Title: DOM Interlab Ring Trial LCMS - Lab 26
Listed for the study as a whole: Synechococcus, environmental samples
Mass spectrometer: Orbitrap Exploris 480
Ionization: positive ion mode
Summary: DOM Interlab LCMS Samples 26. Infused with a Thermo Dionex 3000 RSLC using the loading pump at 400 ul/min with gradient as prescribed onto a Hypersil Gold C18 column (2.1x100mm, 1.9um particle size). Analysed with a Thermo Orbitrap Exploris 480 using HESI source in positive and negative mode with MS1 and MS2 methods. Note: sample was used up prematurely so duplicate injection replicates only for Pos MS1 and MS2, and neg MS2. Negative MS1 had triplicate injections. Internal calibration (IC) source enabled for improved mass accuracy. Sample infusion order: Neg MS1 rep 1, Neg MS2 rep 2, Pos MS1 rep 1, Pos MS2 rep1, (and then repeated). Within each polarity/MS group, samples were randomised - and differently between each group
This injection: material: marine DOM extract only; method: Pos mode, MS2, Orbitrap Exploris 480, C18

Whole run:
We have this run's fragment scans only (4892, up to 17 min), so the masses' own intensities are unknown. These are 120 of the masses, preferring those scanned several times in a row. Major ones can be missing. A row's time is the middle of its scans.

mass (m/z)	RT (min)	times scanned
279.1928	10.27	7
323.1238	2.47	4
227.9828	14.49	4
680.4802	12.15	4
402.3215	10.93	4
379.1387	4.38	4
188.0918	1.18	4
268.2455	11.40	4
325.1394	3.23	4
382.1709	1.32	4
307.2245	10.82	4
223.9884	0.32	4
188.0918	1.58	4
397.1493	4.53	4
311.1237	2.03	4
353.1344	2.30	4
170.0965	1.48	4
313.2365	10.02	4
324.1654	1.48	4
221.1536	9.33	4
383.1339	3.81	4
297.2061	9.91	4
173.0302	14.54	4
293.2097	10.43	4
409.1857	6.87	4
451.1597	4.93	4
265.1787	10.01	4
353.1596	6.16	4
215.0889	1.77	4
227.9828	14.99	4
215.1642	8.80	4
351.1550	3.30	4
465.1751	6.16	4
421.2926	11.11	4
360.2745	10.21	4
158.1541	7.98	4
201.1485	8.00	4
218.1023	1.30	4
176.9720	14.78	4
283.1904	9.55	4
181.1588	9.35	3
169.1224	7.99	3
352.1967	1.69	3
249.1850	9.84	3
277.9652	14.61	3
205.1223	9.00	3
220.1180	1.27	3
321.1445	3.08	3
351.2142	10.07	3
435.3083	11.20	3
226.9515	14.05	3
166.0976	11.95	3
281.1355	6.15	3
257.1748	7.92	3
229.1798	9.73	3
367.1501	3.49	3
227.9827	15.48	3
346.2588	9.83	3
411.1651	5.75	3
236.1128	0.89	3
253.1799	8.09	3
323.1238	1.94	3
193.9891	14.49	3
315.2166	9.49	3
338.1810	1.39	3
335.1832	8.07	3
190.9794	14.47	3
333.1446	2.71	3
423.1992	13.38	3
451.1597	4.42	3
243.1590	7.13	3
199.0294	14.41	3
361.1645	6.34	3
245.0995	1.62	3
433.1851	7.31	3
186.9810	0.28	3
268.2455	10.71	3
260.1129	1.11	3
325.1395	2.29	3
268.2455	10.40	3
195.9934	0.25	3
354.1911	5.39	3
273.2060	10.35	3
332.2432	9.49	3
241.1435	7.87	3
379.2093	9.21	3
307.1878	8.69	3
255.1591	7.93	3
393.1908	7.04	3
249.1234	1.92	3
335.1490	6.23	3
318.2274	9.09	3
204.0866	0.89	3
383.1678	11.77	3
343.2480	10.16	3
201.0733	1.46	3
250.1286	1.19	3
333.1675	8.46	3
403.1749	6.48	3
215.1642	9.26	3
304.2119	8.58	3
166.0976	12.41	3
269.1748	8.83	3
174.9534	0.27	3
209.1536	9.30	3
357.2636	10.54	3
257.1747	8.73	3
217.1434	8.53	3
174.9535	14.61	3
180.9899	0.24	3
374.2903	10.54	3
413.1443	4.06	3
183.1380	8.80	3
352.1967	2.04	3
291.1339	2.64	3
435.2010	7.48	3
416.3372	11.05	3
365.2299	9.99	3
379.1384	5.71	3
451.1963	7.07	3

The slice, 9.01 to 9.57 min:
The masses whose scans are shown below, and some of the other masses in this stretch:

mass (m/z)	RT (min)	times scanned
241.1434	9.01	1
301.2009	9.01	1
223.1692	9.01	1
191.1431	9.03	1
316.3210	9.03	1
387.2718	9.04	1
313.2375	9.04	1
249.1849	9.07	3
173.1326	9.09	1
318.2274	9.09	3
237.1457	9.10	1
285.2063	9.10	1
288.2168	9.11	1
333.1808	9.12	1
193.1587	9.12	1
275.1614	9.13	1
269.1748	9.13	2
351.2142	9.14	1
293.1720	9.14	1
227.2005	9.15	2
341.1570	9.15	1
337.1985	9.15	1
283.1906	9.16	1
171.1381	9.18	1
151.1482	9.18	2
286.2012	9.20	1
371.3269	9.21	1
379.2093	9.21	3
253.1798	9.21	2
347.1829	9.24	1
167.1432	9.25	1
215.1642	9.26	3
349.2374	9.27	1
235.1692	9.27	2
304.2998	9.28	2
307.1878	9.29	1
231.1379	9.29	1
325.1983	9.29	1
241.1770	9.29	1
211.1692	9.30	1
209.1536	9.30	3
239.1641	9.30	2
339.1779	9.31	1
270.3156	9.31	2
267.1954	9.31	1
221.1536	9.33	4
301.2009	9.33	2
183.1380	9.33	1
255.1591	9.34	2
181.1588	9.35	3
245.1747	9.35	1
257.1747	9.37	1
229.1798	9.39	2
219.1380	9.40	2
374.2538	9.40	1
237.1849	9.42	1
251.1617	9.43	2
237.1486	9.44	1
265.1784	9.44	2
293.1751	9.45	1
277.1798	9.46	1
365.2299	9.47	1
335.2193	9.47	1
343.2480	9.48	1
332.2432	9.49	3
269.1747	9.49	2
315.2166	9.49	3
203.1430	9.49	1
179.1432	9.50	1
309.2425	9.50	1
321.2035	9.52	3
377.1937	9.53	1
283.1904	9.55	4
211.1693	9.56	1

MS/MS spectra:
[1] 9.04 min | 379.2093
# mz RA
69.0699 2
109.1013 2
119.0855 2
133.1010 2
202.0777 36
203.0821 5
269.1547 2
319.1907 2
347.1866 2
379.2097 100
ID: Fragments with one fitting formula: 133.1010 C10H13+, 119.0855 C9H11+, 69.0699 C5H9+. Formula candidates: C19H32NaO6+, score 0.15.

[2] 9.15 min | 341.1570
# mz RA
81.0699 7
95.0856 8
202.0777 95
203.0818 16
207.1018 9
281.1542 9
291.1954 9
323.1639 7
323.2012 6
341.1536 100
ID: Fragments with one fitting formula: 95.0856 C7H11+, 81.0699 C6H9+.

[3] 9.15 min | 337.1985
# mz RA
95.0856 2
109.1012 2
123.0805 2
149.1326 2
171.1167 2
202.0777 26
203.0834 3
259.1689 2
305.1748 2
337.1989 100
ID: Fragments with one fitting formula: 171.1167 C13H15+, 149.1326 C11H17+, 123.0805 C8H11O+, 109.1012 C8H13+, 95.0856 C7H11+.

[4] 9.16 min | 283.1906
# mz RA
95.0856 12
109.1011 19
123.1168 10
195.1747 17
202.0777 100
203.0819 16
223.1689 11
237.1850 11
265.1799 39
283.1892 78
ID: Likely formula C16H26O4 ([M+H]+, ion C16H27O4+). Confidence 0.85.
Annotated peaks:
  283.1892 precursor
  265.1799 C16H25O3+ (loss of H2O)
  237.1850 C15H25O2+ (loss of CH2O2)
  223.1689 C14H23O2+ (loss of C2H4O2)
  195.1747 C13H23O+ (loss of C3H4O3)
  123.1168 C9H15+
  109.1011 C8H13+
  95.0856 C7H11+

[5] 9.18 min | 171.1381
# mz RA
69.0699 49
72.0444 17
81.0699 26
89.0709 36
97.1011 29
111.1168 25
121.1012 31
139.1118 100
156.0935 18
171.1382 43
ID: Tentatively the lipid FA 9:1 methyl ester (C10H18O2, [M+H]+). Confidence 0.51.
Annotated peaks:
  171.1382 precursor
  139.1118 C9H15O+ (loss of CH4O)
  121.1012 C9H13+
  111.1168 C8H15+ (loss of C2H4O2)
  97.1011 C7H13+ (loss of C3H6O2)
  81.0699 C6H9+ (loss of C4H10O2)
  69.0699 C5H9+

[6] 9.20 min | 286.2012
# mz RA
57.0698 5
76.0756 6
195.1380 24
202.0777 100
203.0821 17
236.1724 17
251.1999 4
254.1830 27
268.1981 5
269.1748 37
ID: Composition C15H28NO4+; not identified further. A better scan would help confirm this.

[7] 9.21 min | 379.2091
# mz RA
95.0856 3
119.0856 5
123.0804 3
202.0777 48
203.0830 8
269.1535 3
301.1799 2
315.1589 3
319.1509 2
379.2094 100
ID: Fragments with one fitting formula: 123.0804 C8H11O+, 119.0856 C9H11+, 95.0856 C7H11+. Formula candidates: C19H32NaO6+, score 0.38.

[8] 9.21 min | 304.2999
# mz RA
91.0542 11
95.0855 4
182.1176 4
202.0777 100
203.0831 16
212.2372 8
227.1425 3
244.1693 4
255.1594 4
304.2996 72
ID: Ion formula probably C21H38N+.

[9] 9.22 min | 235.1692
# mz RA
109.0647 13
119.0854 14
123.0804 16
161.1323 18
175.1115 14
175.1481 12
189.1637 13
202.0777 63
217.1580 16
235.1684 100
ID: Likely formula C15H22O2 ([M+H]+, ion C15H23O2+). Confidence 0.83.
Annotated peaks:
  235.1684 precursor
  217.1580 C15H21O+ (loss of H2O)
  189.1637 C14H21+ (loss of CH2O2)
  175.1481 C13H19+ (loss of C2H4O2)
  175.1115 C12H15O+ (loss of C3H8O)
  161.1323 C12H17+ (loss of C3H6O2)
  123.0804 C8H11O+
  119.0854 C9H11+
  109.0647 C7H9O+

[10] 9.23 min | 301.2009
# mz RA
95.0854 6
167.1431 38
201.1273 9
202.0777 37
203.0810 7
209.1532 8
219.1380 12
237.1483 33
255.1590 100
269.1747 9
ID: Likely formula C16H28O5 ([M+H]+, ion C16H29O5+). Confidence 0.85.
Annotated peaks:
  269.1747 C15H25O4+ (loss of CH4O)
  255.1590 C14H23O4+ (loss of C2H6O)
  237.1483 C14H21O3+
  219.1380 C14H19O2+
  209.1532 C13H21O2+ (loss of C3H8O3)
  201.1273 C14H17O+
  167.1431 C11H19O+
  95.0854 C7H11+

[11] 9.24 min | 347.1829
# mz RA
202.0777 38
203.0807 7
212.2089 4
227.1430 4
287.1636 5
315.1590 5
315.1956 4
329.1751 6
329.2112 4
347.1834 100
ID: Composition C18H28NaO5+; not identified further. Another ion of the same compound would help confirm this.

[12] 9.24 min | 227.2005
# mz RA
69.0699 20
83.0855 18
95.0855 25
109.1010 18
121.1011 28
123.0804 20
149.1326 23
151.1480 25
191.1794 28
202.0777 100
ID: Likely formula C14H26O2 ([M+H]+, ion C14H27O2+). Confidence 0.98.
Annotated peaks:
  191.1794 C14H23+ (loss of 2 H2O)
  151.1480 C11H19+ (loss of C3H8O2)
  149.1326 C11H17+
  123.0804 C8H11O+
  121.1011 C9H13+
  109.1010 C8H13+
  95.0855 C7H11+
  83.0855 C6H11+
  69.0699 C5H9+

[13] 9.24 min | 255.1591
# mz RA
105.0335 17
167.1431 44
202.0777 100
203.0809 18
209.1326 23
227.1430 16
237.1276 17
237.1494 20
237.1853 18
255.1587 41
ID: Likely formula C14H22O4 ([M+H]+, ion C14H23O4+). Confidence 0.81.
Annotated peaks:
  255.1587 precursor
  237.1494 C14H21O3+ (loss of H2O)
  167.1431 C11H19O+ (loss of C3H4O3)
  105.0335 C7H5O+

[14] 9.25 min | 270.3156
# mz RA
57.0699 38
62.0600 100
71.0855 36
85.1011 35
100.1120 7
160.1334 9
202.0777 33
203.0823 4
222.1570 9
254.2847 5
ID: Composition C18H40N+; not identified further. Some main peaks are unassigned, so the spectrum may be mixed.

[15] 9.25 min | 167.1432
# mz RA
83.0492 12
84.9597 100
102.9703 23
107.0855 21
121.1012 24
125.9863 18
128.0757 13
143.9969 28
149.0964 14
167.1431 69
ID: Likely formula C11H18O ([M+H]+, ion C11H19O+).

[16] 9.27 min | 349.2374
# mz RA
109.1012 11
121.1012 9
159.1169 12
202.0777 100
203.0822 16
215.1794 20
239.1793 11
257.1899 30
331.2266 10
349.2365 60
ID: Likely formula C21H32O4 ([M+H]+, ion C21H33O4+).

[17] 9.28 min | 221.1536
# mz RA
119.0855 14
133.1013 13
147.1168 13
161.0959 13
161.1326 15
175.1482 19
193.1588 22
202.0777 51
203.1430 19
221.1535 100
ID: Composition C14H21O2+; not identified further. Confidence 1.00.
Annotated peaks:
  221.1535 precursor
  203.1430 C14H19O+ (loss of H2O)
  193.1588 C13H21O+ (loss of CO)
  175.1482 C13H19+ (loss of CH2O2)
  161.1326 C12H17+ (loss of C2H4O2)
  161.0959 C11H13O+ (loss of C3H8O)
  147.1168 C11H15+ (loss of C3H6O2)
  133.1013 C10H13+ (loss of C4H8O2)
  119.0855 C9H11+

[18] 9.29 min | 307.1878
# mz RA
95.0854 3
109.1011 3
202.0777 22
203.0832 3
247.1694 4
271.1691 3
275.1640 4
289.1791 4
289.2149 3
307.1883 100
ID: Ion formula probably C16H28NaO4+. Another ion of the same compound would help confirm this.

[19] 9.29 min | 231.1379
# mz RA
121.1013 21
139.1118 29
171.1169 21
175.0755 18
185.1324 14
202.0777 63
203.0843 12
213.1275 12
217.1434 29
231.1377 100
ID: Composition C15H19O2+; not identified further. Confidence 1.00.
Annotated peaks:
  231.1377 precursor
  213.1275 C15H17O+ (loss of H2O)
  185.1324 C14H17+ (loss of CH2O2)
  175.0755 C11H11O2+ (loss of C4H8)
  171.1169 C13H15+ (loss of C2H4O2)
  139.1118 C9H15O+ (loss of C6H4O)
  121.1013 C9H13+

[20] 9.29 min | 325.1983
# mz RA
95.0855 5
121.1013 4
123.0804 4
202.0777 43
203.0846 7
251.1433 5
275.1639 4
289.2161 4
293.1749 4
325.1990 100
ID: Ion formula probably C16H30NaO5+. Another ion of the same compound would help confirm this.

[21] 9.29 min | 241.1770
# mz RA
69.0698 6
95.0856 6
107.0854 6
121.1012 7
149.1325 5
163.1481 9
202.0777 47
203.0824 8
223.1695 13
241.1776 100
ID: Unknown.

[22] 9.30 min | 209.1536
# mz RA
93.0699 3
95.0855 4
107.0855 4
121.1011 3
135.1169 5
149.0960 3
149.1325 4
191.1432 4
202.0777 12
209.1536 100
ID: Likely formula C13H20O2 ([M+H]+, ion C13H21O2+). Confidence 0.87.
Annotated peaks:
  209.1536 precursor
  191.1432 C13H19O+ (loss of H2O)
  149.1325 C11H17+ (loss of C2H4O2)
  149.0960 C10H13O+ (loss of C3H8O)
  135.1169 C10H15+ (loss of C3H6O2)
  121.1011 C9H13+ (loss of C4H8O2)
  107.0855 C8H11+
  95.0855 C7H11+
  93.0699 C7H9+

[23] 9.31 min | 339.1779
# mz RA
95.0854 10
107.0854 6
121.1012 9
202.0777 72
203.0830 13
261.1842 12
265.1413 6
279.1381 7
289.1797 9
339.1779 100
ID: Composition C16H28NaO6+; not identified further. Another ion of the same compound would help confirm this.

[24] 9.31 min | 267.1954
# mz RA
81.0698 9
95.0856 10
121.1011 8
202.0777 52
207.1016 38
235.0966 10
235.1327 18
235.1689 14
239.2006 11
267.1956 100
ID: Likely formula C16H26O3 ([M+H]+, ion C16H27O3+).

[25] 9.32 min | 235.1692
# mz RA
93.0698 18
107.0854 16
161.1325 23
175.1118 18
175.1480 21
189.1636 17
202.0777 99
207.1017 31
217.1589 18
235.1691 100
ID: Likely formula C15H22O2 ([M+H]+, ion C15H23O2+). Confidence 0.90.
Annotated peaks:
  235.1691 precursor
  217.1589 C15H21O+ (loss of H2O)
  189.1636 C14H21+ (loss of CH2O2)
  175.1480 C13H19+ (loss of C2H4O2)
  175.1118 C12H15O+ (loss of C3H8O)
  161.1325 C12H17+ (loss of C3H6O2)
  107.0854 C8H11+
  93.0698 C7H9+

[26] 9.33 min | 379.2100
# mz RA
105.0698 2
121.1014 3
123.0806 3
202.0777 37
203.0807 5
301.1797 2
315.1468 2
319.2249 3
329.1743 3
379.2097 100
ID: Ion formula probably C19H32NaO6+. Another ion of the same compound would help confirm this.

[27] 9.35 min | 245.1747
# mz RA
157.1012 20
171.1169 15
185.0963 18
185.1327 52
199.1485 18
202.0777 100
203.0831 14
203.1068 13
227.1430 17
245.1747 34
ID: Ion formula probably C13H25O4+. This spectrum alone may not be enough to confirm it.

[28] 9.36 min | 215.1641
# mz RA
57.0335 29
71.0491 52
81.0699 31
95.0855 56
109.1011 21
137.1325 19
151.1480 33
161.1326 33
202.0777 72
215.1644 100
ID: Likely formula C12H22O3 ([M+H]+, ion C12H23O3+). Confidence 0.95.
Possible structures for C12H22O3 [M+H]+ (probability):
  10-oxododecanoic acid, CCC(=O)CCCCCCCCC(=O)O (0.11)
  none of these (0.89)
Annotated peaks:
  215.1644 precursor
  161.1326 C12H17+ (loss of 3 H2O)
  151.1480 C11H19+ (loss of CH2O2 + H2O)
  137.1325 C10H17+ (loss of C2H6O3)
  109.1011 C8H13+
  95.0855 C7H11+
  81.0699 C6H9+
  71.0491 C4H7O+
  57.0335 C3H5O+

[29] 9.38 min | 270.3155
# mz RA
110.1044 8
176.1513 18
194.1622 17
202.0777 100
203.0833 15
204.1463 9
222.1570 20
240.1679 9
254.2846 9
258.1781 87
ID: Ion formula probably C18H40N+. A better scan would help confirm this. Some main peaks are unassigned, so the spectrum may be mixed.

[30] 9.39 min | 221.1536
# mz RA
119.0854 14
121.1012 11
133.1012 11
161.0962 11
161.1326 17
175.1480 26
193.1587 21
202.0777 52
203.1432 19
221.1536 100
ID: Composition C14H21O2+; not identified further. Confidence 1.00.
Annotated peaks:
  221.1536 precursor
  203.1432 C14H19O+ (loss of H2O)
  193.1587 C13H21O+ (loss of CO)
  175.1480 C13H19+ (loss of CH2O2)
  161.1326 C12H17+ (loss of C2H4O2)
  161.0962 C11H13O+ (loss of C3H8O)
  133.1012 C10H13+ (loss of C4H8O2)
  121.1012 C9H13+
  119.0854 C9H11+

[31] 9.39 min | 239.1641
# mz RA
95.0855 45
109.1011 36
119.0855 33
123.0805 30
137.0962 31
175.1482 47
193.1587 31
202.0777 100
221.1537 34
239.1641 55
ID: Composition C14H23O3+; not identified further. Confidence 1.00.
Annotated peaks:
  239.1641 precursor
  221.1537 C14H21O2+ (loss of H2O)
  193.1587 C13H21O+ (loss of CH2O2)
  175.1482 C13H19+ (loss of CH2O2 + H2O)
  137.0962 C9H13O+
  123.0805 C8H11O+
  119.0855 C9H11+
  109.1011 C8H13+
  95.0855 C7H11+

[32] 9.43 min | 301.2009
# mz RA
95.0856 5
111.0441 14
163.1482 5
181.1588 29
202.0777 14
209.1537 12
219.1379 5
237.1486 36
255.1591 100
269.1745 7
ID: Likely formula C16H28O5 ([M+H]+, ion C16H29O5+). Confidence 0.87.
Annotated peaks:
  269.1745 C15H25O4+ (loss of CH4O)
  255.1591 C14H23O4+ (loss of C2H6O)
  237.1486 C14H21O3+
  219.1379 C14H19O2+
  209.1537 C13H21O2+ (loss of C3H8O3)
  181.1588 C12H21O+
  163.1482 C12H19+
  111.0441 C6H7O2+
  95.0856 C7H11+

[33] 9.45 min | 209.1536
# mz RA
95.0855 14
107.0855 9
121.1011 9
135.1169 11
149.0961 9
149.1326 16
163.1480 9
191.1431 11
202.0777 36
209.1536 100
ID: Likely formula C13H20O2 ([M+H]+, ion C13H21O2+). Confidence 0.87.
Annotated peaks:
  209.1536 precursor
  191.1431 C13H19O+ (loss of H2O)
  163.1480 C12H19+ (loss of CH2O2)
  149.1326 C11H17+ (loss of C2H4O2)
  149.0961 C10H13O+ (loss of C3H8O)
  135.1169 C10H15+ (loss of C3H6O2)
  121.1011 C9H13+ (loss of C4H8O2)
  107.0855 C8H11+
  95.0855 C7H11+

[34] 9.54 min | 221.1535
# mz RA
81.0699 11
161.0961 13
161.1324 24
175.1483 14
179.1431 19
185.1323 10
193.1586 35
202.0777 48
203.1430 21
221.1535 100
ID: Composition C14H21O2+; not identified further. Confidence 1.00.
Annotated peaks:
  221.1535 precursor
  203.1430 C14H19O+ (loss of H2O)
  193.1586 C13H21O+ (loss of CO)
  185.1323 C14H17+ (loss of 2 H2O)
  179.1431 C12H19O+ (loss of C2H2O)
  175.1483 C13H19+ (loss of CH2O2)
  161.1324 C12H17+ (loss of C2H4O2)
  161.0961 C11H13O+ (loss of C3H8O)
  81.0699 C6H9+

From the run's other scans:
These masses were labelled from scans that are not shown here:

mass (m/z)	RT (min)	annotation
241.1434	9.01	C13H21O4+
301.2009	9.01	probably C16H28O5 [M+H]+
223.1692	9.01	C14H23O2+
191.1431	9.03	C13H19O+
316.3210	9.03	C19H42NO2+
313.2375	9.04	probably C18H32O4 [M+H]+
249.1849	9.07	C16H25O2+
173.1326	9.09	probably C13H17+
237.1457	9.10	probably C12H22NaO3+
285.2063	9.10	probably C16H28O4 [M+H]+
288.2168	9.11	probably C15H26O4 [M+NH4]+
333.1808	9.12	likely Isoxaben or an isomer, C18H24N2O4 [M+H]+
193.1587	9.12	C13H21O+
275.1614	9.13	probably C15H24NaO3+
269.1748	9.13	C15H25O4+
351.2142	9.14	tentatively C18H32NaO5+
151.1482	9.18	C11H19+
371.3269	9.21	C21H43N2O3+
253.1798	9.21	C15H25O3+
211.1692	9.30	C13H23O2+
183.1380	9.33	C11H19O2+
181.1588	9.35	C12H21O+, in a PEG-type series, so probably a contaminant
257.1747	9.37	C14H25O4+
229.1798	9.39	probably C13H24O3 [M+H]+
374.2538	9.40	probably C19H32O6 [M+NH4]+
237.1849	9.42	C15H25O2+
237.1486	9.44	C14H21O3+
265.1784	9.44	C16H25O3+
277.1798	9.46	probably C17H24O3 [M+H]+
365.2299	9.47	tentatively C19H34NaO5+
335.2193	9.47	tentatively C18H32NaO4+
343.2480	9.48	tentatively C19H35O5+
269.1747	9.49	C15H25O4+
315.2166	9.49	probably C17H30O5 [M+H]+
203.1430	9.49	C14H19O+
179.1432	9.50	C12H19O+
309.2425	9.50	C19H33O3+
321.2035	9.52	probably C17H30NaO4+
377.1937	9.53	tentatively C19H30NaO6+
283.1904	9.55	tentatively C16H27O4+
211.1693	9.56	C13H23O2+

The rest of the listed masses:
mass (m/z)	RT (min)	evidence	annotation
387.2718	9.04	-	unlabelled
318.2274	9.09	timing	probably [M+NH4]+ of the molecule that gives 301.2009 (C16H28O5)
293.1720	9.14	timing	probably [M+Na]+ of the molecule that gives 288.2168 (C15H26O4)
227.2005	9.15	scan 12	probably C14H26O2 [M+H]+
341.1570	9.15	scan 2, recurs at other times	unlabelled (perhaps background, or a peak's tail)
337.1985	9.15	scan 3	unlabelled
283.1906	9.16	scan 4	probably C16H26O4 [M+H]+
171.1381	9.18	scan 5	tentatively FA 9:1 methyl ester, C10H18O2 [M+H]+
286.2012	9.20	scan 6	probably C15H28NO4+
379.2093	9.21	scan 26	tentatively C19H32NaO6+
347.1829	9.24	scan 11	probably C18H28NaO5+
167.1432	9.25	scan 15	probably C11H18O [M+H]+
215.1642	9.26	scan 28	probably C12H22O3 [M+H]+
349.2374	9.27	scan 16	probably C21H32O4 [M+H]+
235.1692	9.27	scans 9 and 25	probably C15H22O2 [M+H]+
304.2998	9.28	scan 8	tentatively C21H38N+
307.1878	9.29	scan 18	tentatively C16H28NaO4+
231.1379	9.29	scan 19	C15H19O2+
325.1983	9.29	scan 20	tentatively C16H30NaO5+
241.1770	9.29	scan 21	unlabelled
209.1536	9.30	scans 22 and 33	probably C13H20O2 [M+H]+
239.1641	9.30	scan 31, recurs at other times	C14H23O3+ (perhaps background, or a peak's tail)
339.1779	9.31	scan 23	probably C16H28NaO6+
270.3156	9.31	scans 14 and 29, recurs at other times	probably C18H40N+ (the spectrum may be mixed) (perhaps background, or a peak's tail)
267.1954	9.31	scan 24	probably C16H26O3 [M+H]+
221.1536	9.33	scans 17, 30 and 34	C14H21O2+
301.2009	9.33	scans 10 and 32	probably C16H28O5 [M+H]+
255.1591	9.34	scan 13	probably C14H22O4 [M+H]+
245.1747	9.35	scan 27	tentatively C13H25O4+
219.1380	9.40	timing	probably [M+H-2H2O]+ of the molecule that gives 255.1591 (C14H22O4)
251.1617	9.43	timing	probably [M+Na]+ of the molecule that gives 229.1798 (C13H24O3)
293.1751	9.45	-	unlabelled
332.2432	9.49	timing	probably [M+NH4]+ of the molecule that gives 315.2166 (C17H30O5)

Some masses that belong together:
- At 9.01 min, 2 masses probably come from one molecule, C16H28O5: 301.2009 [M+H]+ and 318.2274 [M+NH4]+.
- At 9.11 min, 2 masses probably come from one molecule, C15H26O4: 288.2168 [M+NH4]+ and 293.1720 [M+Na]+.
- At 9.34 min, 2 masses probably come from one molecule, C14H22O4: 255.1591 [M+H]+ and 219.1380 [M+H-2H2O]+.
- At 9.39 min, 2 masses probably come from one molecule, C13H24O3: 229.1798 [M+H]+ and 251.1617 [M+Na]+.
- At 9.49 min, 2 masses probably come from one molecule, C17H30O5: 315.2166 [M+H]+ and 332.2432 [M+NH4]+.